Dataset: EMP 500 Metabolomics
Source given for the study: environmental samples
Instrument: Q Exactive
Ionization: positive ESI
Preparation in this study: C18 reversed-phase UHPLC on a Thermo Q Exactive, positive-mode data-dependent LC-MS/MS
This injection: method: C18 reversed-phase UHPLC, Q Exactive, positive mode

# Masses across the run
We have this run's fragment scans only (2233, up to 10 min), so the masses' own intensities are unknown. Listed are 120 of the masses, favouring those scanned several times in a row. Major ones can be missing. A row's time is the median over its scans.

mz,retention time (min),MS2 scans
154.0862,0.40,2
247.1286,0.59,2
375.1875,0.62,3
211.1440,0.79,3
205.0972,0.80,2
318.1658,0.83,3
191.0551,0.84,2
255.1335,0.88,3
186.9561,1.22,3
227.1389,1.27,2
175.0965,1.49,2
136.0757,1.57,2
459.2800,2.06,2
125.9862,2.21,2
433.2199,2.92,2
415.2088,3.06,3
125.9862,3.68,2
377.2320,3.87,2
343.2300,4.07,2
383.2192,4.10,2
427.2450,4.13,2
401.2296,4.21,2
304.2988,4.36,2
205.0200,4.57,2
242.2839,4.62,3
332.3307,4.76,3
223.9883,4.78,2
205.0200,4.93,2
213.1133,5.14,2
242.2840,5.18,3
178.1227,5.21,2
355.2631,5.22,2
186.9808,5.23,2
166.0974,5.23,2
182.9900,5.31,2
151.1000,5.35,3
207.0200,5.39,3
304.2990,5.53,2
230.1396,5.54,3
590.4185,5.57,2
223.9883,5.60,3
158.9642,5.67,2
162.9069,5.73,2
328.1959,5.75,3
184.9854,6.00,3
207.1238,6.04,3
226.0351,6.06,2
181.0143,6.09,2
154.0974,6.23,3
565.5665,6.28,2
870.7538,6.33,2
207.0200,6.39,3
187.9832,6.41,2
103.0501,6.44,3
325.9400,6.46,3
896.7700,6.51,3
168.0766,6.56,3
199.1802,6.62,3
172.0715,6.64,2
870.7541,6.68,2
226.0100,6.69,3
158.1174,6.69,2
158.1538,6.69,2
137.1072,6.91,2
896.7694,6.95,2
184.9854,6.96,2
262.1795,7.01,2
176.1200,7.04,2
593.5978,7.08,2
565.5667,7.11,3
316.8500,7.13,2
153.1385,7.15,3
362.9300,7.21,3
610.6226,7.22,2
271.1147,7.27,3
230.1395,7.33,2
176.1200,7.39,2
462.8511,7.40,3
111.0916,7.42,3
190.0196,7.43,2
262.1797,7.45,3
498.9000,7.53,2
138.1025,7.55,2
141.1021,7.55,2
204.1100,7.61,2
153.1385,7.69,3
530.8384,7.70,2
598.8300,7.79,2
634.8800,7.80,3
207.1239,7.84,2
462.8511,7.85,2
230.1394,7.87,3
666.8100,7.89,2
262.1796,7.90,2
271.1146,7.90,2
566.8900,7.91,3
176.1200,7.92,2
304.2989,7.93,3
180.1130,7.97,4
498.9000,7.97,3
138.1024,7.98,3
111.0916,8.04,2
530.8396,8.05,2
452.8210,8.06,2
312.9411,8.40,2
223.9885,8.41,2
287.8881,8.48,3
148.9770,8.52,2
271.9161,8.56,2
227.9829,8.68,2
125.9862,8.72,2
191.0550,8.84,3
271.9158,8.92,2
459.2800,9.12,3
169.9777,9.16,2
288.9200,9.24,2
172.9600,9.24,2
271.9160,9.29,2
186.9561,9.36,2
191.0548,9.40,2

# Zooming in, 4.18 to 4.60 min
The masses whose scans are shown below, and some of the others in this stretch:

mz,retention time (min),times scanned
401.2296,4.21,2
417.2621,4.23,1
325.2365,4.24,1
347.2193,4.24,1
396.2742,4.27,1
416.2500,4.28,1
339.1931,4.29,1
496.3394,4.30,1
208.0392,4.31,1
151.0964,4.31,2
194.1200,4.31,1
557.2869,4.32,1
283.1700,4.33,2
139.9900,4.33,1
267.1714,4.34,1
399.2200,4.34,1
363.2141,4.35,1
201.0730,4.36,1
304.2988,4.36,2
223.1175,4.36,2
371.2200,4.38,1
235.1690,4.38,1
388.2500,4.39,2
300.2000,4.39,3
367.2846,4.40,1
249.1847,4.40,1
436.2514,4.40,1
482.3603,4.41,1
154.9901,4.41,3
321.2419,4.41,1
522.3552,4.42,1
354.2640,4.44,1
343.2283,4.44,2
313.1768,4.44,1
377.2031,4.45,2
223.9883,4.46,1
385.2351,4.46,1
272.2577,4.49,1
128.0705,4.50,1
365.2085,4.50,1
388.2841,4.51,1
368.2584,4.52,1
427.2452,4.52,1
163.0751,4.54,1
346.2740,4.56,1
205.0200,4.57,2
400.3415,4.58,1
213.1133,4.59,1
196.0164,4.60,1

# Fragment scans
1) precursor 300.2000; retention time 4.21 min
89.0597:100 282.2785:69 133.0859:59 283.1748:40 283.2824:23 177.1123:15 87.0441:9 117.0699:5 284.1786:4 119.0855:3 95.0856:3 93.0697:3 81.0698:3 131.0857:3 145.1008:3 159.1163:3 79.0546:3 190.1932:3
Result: [M+NH4]+ of C12H26O7, probably Hexaethylene glycol, OCCOCCOCCOCCOCCOCCO.
Peak assignments:
  87.0441: C4H7O2+
  89.0597: C4H9O2+
  117.0699: C9H9+
  133.0859: C6H13O3+
  283.1748: C12H27O7+
Structure candidates for C12H26O7 [M+NH4]+, most likely first:
  Hexaethylene glycol, OCCOCCOCCOCCOCCOCCO: 72%
  none of these: 28%

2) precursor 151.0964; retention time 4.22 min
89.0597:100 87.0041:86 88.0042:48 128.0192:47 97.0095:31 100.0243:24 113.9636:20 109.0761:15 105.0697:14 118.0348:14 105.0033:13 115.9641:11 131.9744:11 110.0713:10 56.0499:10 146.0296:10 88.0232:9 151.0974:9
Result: [M+H]+ of C6H14O4, probably Triethylene glycol, OCCOCCOCCO. Much of the strong signal is not assigned to this ion.

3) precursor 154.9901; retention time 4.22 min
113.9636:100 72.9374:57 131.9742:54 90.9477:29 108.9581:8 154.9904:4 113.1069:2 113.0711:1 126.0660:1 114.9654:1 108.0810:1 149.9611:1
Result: Likely inorganic or metal-containing ion.

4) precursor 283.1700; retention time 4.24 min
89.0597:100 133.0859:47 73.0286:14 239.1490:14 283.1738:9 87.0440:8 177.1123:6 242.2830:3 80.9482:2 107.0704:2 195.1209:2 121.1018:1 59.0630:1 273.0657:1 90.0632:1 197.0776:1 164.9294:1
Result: Fragments with one fitting formula: 133.0859 C6H13O3+, 89.0597 C4H9O2+, 87.0440 C4H7O2+, 73.0286 C3H5O2+. Commonly read as 133.0859 (polyethylene glycol unit), 89.0597 (polyethylene glycol unit), though other structures fit. No formula scored well. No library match.

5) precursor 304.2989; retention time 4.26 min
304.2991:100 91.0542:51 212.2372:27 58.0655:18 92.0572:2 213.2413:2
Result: [M]+ of C21H38N; probably Benzododecinium, CCCCCCCCCCCC[N+](C)(C)Cc1ccccc1 or a near isomer. Likely class: Benzene and substituted derivatives.
Peak assignments:
  58.0655: C3H8N+
  91.0542: C7H7+
  212.2372: C14H30N+
  304.2991: C21H38N+ precursor

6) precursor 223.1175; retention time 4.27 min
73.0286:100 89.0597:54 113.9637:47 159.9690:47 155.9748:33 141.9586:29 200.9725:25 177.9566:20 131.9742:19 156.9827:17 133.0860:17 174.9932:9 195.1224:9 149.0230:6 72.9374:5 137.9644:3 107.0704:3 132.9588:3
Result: Tentatively 2-[2-[2-(2-hydroxyethoxy)ethoxy]ethoxy]ethyl formate, O=COCCOCCOCCOCCO (C9H18O6, [M+H]+). Much of the strong signal is not assigned to this ion.

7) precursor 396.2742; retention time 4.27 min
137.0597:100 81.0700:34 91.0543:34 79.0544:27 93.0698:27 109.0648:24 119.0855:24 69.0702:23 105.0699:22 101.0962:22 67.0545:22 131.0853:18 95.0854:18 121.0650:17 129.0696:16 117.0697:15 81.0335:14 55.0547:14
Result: C22H38NO5+; most likely C22H34O5 as [M+NH4]+. No structure assigned.
Peak assignments:
  55.0547: C4H7+
  67.0545: C5H7+
  69.0702: C5H9+
  79.0544: C6H7+
  81.0335: C5H5O+
  81.0700: C6H9+
  91.0543: C7H7+
  93.0698: C7H9+
  95.0854: C7H11+
  101.0962: C6H13O+
  105.0699: C8H9+
  109.0648: C7H9O+
  117.0697: C9H9+
  119.0855: C9H11+
  121.0650: C8H9O+
  129.0696: C10H9+
  131.0853: C10H11+
  137.0597: C8H9O2+
Structure candidates for C22H34O5 [M+NH4]+, most likely first:
  CC(=O)OCC1=CC(=O)CC2C1(C)CCC(C)C2(C)CCC(C)CC(=O)O: 6%
  none of these: 94%

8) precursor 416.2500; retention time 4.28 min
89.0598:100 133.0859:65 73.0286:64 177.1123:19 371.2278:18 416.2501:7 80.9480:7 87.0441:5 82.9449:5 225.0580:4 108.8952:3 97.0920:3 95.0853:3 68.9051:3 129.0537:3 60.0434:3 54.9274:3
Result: C17H38NO10+; most likely C17H34O10 as [M+NH4]+. No structure assigned. Likely class: Carboxylic acids and derivatives.
Peak assignments:
  73.0286: C3H5O2+
  87.0441: C4H7O2+
  89.0598: C4H9O2+
  133.0859: C6H13O3+
  177.1123: C8H17O4+
  371.2278: C16H35O9+
  416.2501: C17H38NO10+ precursor
Structure candidates for C17H34O10 [M+NH4]+, most likely first:
  O=COCCOCCOCCOCCOCCOCCOCCOCCO (in silico): 21%
  none of these: 79%

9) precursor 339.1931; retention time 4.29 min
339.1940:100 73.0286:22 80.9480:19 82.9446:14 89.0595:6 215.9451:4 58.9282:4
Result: The ion is C20H28NaO3+. This scan alone may not settle the call.

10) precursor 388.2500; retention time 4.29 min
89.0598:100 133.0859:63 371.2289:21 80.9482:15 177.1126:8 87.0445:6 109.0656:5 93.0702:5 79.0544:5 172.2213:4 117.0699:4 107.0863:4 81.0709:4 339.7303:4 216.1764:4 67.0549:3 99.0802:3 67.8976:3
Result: Tentative composition C20H38NO4S+. This scan alone may not settle the call.
Peak assignments:
  79.0544: C6H7+
  87.0445: C4H7O2+
  93.0702: C7H9+
  109.0656: C7H9O+

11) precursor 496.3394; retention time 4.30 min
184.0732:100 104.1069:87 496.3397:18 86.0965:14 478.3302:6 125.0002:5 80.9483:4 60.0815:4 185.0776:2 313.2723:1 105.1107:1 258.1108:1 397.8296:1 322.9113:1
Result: Level 3: LPC 16:0 | C24H50NO7P | [M+H]+.
Peak assignments:
  86.0965: C5H12N+
  104.1069: C5H14NO+
  125.0002: C2H6O4P+
  184.0732: C5H15NO4P+
  478.3302: C24H49NO6P+
  496.3397: C24H51NO7P+ precursor

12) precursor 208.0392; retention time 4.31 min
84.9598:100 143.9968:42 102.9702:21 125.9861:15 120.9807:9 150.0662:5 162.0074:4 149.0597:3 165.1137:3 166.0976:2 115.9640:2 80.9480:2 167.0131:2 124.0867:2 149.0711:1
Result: Reads as calcium adduct ion (CaC7H10N3O2+).

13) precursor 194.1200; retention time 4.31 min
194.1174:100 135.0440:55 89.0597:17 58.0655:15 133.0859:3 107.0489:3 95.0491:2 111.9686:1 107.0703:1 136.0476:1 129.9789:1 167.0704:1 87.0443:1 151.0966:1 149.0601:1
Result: C11H16NO2+; most likely C11H15NO2 as [M+H]+. No structure assigned.
Peak assignments:
  58.0655: C3H8N+
  107.0489: C7H7O+
  135.0440: C8H7O2+
  194.1174: C11H16NO2+ precursor
Structure candidates for C11H15NO2 [M+H]+, most likely first:
  Butyl 4-aminobenzoate, CCCCOC(=O)c1ccc(N)cc1: 20%
  pentyl pyridine-4-carboxylate, CCCCCOC(=O)c1ccncc1: 4%
  none of these: 76%

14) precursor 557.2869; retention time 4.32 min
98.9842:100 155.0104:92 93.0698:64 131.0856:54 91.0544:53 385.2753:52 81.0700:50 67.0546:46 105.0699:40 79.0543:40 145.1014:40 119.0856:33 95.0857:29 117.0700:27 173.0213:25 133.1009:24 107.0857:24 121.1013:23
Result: A weak lead: LPG 22:6, C28H45O9P, [M+H]+.
Peak assignments:
  67.0546: C5H7+
  79.0543: C6H7+
  81.0700: C6H9+
  91.0544: C7H7+
  93.0698: C7H9+
  95.0857: C7H11+
  98.9842: H4O4P+
  105.0699: C8H9+
  107.0857: C8H11+
  117.0700: C9H9+
  119.0856: C9H11+
  121.1013: C9H13+
  131.0856: C10H11+
  133.1009: C10H13+
  145.1014: C11H13+
  155.0104: C3H8O5P+
  173.0213: C3H10O6P+
  385.2753: C25H37O3+

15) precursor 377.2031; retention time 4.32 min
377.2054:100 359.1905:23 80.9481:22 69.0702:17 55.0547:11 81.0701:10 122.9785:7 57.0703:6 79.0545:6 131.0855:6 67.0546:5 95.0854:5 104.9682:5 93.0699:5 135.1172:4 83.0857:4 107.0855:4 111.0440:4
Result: Fragments with one fitting formula: 135.1172 C10H15+, 131.0855 C10H11+, 111.0440 C6H7O2+, 107.0855 C8H11+, 95.0854 C7H11+, 93.0699 C7H9+, 83.0857 C6H11+, 81.0701 C6H9+, 79.0545 C6H7+, 69.0702 C5H9+, 67.0546 C5H7+, 57.0703 C4H9+, 55.0547 C4H7+. No formula scored well. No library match.

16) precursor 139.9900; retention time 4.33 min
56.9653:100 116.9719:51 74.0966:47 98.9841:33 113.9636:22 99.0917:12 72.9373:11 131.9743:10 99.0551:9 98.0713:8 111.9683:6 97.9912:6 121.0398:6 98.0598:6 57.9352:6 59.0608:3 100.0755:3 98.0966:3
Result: Likely inorganic or metal-containing ion. This scan alone may not settle the call.

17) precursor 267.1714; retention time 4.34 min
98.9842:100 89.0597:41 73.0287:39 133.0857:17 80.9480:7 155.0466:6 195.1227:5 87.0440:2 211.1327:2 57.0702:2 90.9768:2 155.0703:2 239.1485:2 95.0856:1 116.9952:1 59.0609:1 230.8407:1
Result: Ranked ion formulas (unconfirmed): C12H28O4P+, score 0.67. The first would be C12H27O4P as [M+H]+. If C12H28O4P+: peaks explained: 155.0466 C4H12O4P+, 98.9842 H4O4P+. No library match.

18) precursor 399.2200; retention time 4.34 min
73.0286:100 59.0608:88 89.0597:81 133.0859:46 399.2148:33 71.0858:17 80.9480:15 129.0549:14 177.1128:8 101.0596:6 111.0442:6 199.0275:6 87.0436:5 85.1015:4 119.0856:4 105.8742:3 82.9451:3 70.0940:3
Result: C17H35O10+; most likely C17H34O10 as [M+H]+. No structure assigned.
Peak assignments:
  71.0858: C5H11+
  73.0286: C3H5O2+
  87.0436: C4H7O2+
  89.0597: C4H9O2+
  101.0596: C5H9O2+
  111.0442: C6H7O2+
  129.0549: C6H9O3+
  133.0859: C6H13O3+
  177.1128: C8H17O4+
Structure candidates for C17H34O10 [M+H]+, most likely first:
  O=COCCOCCOCCOCCOCCOCCOCCOCCO (in silico): 17%
  O=C(O)CCOCCOCCOCCOCCOCCOCCOCCO: 15%
  none of these: 68%

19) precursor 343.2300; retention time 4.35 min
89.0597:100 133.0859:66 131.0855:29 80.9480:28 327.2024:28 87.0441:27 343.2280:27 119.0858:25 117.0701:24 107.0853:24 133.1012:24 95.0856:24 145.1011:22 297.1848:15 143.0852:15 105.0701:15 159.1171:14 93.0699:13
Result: Fragments with one fitting formula: 143.0852 C11H11+, 133.1012 C10H13+, 133.0859 C6H13O3+, 131.0855 C10H11+, 119.0858 C9H11+, 117.0701 C9H9+, 107.0853 C8H11+, 105.0701 C8H9+, 95.0856 C7H11+, 93.0699 C7H9+, 89.0597 C4H9O2+, 87.0441 C4H7O2+. Commonly read as 133.0859 (polyethylene glycol unit), 89.0597 (polyethylene glycol unit), though other structures fit. No formula scored well. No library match.

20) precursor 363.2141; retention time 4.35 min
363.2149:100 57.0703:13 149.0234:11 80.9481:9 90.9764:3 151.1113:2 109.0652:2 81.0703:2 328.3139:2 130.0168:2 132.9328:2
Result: C19H32NaO5+; most likely C19H32O5 as [M+Na]+. No structure assigned. This scan alone may not settle the call.
Peak assignments:
  57.0703: C4H9+
  81.0703: C6H9+
  109.0652: C7H9O+
  149.0234: C8H5O3+
  151.1113: C10H15O+
  363.2149: C19H32NaO5+ precursor

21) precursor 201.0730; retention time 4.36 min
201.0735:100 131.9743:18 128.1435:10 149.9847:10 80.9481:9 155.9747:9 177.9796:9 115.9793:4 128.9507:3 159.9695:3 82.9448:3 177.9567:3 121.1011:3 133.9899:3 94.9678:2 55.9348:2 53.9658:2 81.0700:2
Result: Likely inorganic or metal-containing ion.

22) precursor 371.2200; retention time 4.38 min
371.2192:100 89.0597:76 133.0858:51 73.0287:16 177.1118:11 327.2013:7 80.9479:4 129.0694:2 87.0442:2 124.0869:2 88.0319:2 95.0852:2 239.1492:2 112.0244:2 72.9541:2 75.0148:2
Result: Fragments with one fitting formula: 133.0858 C6H13O3+, 89.0597 C4H9O2+, 73.0287 C3H5O2+. Commonly read as 133.0858 (polyethylene glycol unit), 89.0597 (polyethylene glycol unit), though other structures fit. Ranked ion formulas (unconfirmed): C16H36O7P+, score 0.18. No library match.

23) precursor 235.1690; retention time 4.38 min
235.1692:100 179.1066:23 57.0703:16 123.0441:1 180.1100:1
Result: [M+H]+ of C15H22O2, probably 3,5-Ditert-butyl-4-hydroxybenzaldehyde, CC(C)(C)c1cc(C=O)cc(C(C)(C)C)c1O.
Peak assignments:
  57.0703: C4H9+
  123.0441: C7H7O2+
  179.1066: C11H15O2+
  235.1692: C15H23O2+ precursor
Structure candidates for C15H22O2 [M+H]+, most likely first:
  3,5-Ditert-butyl-4-hydroxybenzaldehyde, CC(C)(C)c1cc(C=O)cc(C(C)(C)C)c1O: 88%
  3,5-Di-tert-butylsalicylaldehyde, CC(C)(C)c1cc(C=O)c(O)c(C(C)(C)C)c1: 6%
  none of these: 6%

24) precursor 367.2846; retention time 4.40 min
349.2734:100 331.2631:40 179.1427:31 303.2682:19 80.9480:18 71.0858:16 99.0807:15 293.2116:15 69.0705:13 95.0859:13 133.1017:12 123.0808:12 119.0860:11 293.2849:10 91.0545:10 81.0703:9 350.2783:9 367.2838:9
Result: The ion is C22H39O4+.
Peak assignments:
  69.0705: C5H9+
  71.0858: C5H11+
  81.0703: C6H9+
  91.0545: C7H7+
  95.0859: C7H11+
  99.0807: C6H11O+
  119.0860: C9H11+
  123.0808: C8H11O+
  133.1017: C10H13+
  179.1427: C12H19O+
  293.2116: C18H29O3+
  293.2849: C20H37O+
  303.2682: C21H35O+
  331.2631: C22H35O2+
  349.2734: C22H37O3+
  367.2838: C22H39O4+ precursor

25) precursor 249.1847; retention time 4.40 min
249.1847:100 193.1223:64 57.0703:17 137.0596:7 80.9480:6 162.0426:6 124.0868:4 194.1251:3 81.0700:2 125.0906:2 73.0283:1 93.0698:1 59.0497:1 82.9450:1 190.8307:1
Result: [M+H]+ of C16H24O2, probably 3',5'-Bis(tert-butyl)-4'-hydroxyacetophenone, CC(=O)c1cc(C(C)(C)C)c(O)c(C(C)(C)C)c1.
Peak assignments:
  57.0703: C4H9+
  137.0596: C8H9O2+
  193.1223: C12H17O2+
  249.1847: C16H25O2+ precursor
Structure candidates for C16H24O2 [M+H]+, most likely first:
  3',5'-Bis(tert-butyl)-4'-hydroxyacetophenone, CC(=O)c1cc(C(C)(C)C)c(O)c(C(C)(C)C)c1: 74%
  1-(3,5-ditert-butyl-2-hydroxyphenyl)ethanone, CC(=O)c1cc(C(C)(C)C)cc(C(C)(C)C)c1O: 3%
  7-tert-butyl-2,2,8-trimethyl-3,4-dihydrochromen-6-ol, Cc1c2c(cc(O)c1C(C)(C)C)CCC(C)(C)O2: 3%
  none of these: 20%

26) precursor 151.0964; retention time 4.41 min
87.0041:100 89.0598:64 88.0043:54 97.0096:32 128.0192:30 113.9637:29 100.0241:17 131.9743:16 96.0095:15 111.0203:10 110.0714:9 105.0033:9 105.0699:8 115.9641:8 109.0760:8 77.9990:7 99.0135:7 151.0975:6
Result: The ion is C6H15O4+. Much of the strong signal is not assigned to this ion.

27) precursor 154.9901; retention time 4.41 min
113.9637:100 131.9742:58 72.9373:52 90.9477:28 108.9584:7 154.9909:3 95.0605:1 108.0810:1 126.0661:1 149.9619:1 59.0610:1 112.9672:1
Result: Likely inorganic or metal-containing ion.

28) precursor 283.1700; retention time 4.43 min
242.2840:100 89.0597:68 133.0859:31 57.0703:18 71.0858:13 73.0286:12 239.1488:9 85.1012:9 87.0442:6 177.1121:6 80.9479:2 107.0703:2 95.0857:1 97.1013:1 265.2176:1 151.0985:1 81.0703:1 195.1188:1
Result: The ion is C19H23O2+. Possibly formed in the source. Much of the strong signal is not assigned to this ion.

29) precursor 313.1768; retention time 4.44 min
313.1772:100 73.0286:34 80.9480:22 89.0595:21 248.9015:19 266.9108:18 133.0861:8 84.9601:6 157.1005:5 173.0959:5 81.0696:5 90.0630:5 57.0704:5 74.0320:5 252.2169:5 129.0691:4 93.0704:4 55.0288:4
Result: Fragments with one fitting formula: 157.1005 C12H13+, 133.0861 C6H13O3+, 129.0691 C10H9+, 93.0704 C7H9+, 89.0595 C4H9O2+, 81.0696 C6H9+, 73.0286 C3H5O2+, 57.0704 C4H9+, 55.0288 C2H3N2+. Commonly read as 133.0861 (polyethylene glycol unit), 89.0595 (polyethylene glycol unit), though other structures fit. No formula scored well. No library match.

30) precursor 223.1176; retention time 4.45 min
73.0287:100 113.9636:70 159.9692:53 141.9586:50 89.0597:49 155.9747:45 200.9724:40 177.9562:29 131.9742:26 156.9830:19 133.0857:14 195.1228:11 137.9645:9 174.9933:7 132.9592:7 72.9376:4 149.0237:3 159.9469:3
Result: Tentatively 2-[2-[2-(2-hydroxyethoxy)ethoxy]ethoxy]ethyl formate, O=COCCOCCOCCOCCO (C9H18O6, [M+H]+). Much of the strong signal is not assigned to this ion.

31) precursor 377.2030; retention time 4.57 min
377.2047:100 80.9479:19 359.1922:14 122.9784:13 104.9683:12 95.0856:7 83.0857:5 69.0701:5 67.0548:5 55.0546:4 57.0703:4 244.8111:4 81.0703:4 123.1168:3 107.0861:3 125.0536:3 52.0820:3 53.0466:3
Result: Neutral losses: H2O to 359.1922. Fragments with one fitting formula: 123.1168 C9H15+, 107.0861 C8H11+, 95.0856 C7H11+, 83.0857 C6H11+, 81.0703 C6H9+, 69.0701 C5H9+, 67.0548 C5H7+, 57.0703 C4H9+, 55.0546 C4H7+. No formula scored well. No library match.

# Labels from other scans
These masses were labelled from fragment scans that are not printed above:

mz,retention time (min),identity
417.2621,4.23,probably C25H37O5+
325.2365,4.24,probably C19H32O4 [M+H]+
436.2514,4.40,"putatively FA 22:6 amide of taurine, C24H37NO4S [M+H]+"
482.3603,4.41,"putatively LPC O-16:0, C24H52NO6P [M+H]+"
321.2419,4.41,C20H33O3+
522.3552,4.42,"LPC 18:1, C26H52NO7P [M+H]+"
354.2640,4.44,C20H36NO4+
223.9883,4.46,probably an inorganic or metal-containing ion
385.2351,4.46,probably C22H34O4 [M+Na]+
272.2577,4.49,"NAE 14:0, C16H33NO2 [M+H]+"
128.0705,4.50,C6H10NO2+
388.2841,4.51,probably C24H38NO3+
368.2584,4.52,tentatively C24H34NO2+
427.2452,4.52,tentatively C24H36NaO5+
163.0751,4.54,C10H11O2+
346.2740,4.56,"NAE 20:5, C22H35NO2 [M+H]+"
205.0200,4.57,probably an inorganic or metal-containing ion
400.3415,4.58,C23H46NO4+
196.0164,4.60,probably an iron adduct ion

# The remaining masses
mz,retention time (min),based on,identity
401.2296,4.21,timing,probably [M+Na]+ of the molecule that gives 396.2742 (C22H34O5)
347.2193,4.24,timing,probably [M+Na]+ of the molecule that gives 325.2365 (C19H32O4)
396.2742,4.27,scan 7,probably C22H34O5 [M+NH4]+
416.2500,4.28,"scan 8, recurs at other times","probably C17H34O10 [M+NH4]+ (perhaps background, or a peak's tail)"
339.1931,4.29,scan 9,probably C20H28NaO3+
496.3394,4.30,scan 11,"LPC 16:0, C24H50NO7P [M+H]+"
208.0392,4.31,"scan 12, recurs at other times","probably a calcium adduct ion (perhaps background, or a peak's tail)"
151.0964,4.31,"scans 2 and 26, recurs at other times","likely Triethylene glycol, C6H14O4 [M+H]+ (the spectrum may be mixed), usually a lab contaminant (perhaps background, or a peak's tail)"
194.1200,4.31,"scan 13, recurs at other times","probably C11H15NO2 [M+H]+ (perhaps background, or a peak's tail)"
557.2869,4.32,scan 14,"tentatively LPG 22:6, C28H45O9P [M+H]+"
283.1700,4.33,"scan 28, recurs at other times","probably C19H23O2+ (the spectrum may be mixed) (perhaps background, or a peak's tail)"
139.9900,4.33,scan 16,probably an inorganic or metal-containing ion
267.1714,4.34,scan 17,unassigned
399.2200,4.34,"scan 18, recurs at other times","probably C17H34O10 [M+H]+ (perhaps background, or a peak's tail)"
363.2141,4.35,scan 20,probably C19H32O5 [M+Na]+
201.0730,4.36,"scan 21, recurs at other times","probably an inorganic or metal-containing ion (perhaps background, or a peak's tail)"
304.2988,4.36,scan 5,"likely Benzododecinium or an isomer, C21H38N [M]+, usually a lab contaminant"
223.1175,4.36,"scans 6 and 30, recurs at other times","tentatively 2-[2-[2-(2-hydroxyethoxy)ethoxy]ethoxy]ethyl formate, C9H18O6 [M+H]+ (the spectrum may be mixed), usually a lab contaminant (perhaps background, or a peak's tail)"
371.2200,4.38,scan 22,unassigned
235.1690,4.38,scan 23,"likely 3,5-Ditert-butyl-4-hydroxybenzaldehyde, C15H22O2 [M+H]+, usually a lab contaminant"
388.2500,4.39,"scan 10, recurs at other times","tentatively C20H38NO4S+ (perhaps background, or a peak's tail)"
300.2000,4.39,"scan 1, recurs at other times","likely Hexaethylene glycol, C12H26O7 [M+NH4]+, usually a lab contaminant (perhaps background, or a peak's tail)"
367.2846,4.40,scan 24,C22H39O4+
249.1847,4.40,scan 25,"likely 3',5'-Bis(tert-butyl)-4'-hydroxyacetophenone, C16H24O2 [M+H]+, usually a lab contaminant"
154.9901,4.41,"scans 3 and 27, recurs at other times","probably an inorganic or metal-containing ion (perhaps background, or a peak's tail)"
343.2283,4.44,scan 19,unassigned
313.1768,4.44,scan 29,unassigned
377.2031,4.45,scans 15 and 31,unassigned
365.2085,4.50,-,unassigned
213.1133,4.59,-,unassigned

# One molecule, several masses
- At 4.24 min, 2 masses probably come from one molecule, C19H32O4: 325.2365 [M+H]+ and 347.2193 [M+Na]+.
- At 4.27 min, 2 masses probably come from one molecule, C22H34O5: 396.2742 [M+NH4]+ and 401.2296 [M+Na]+.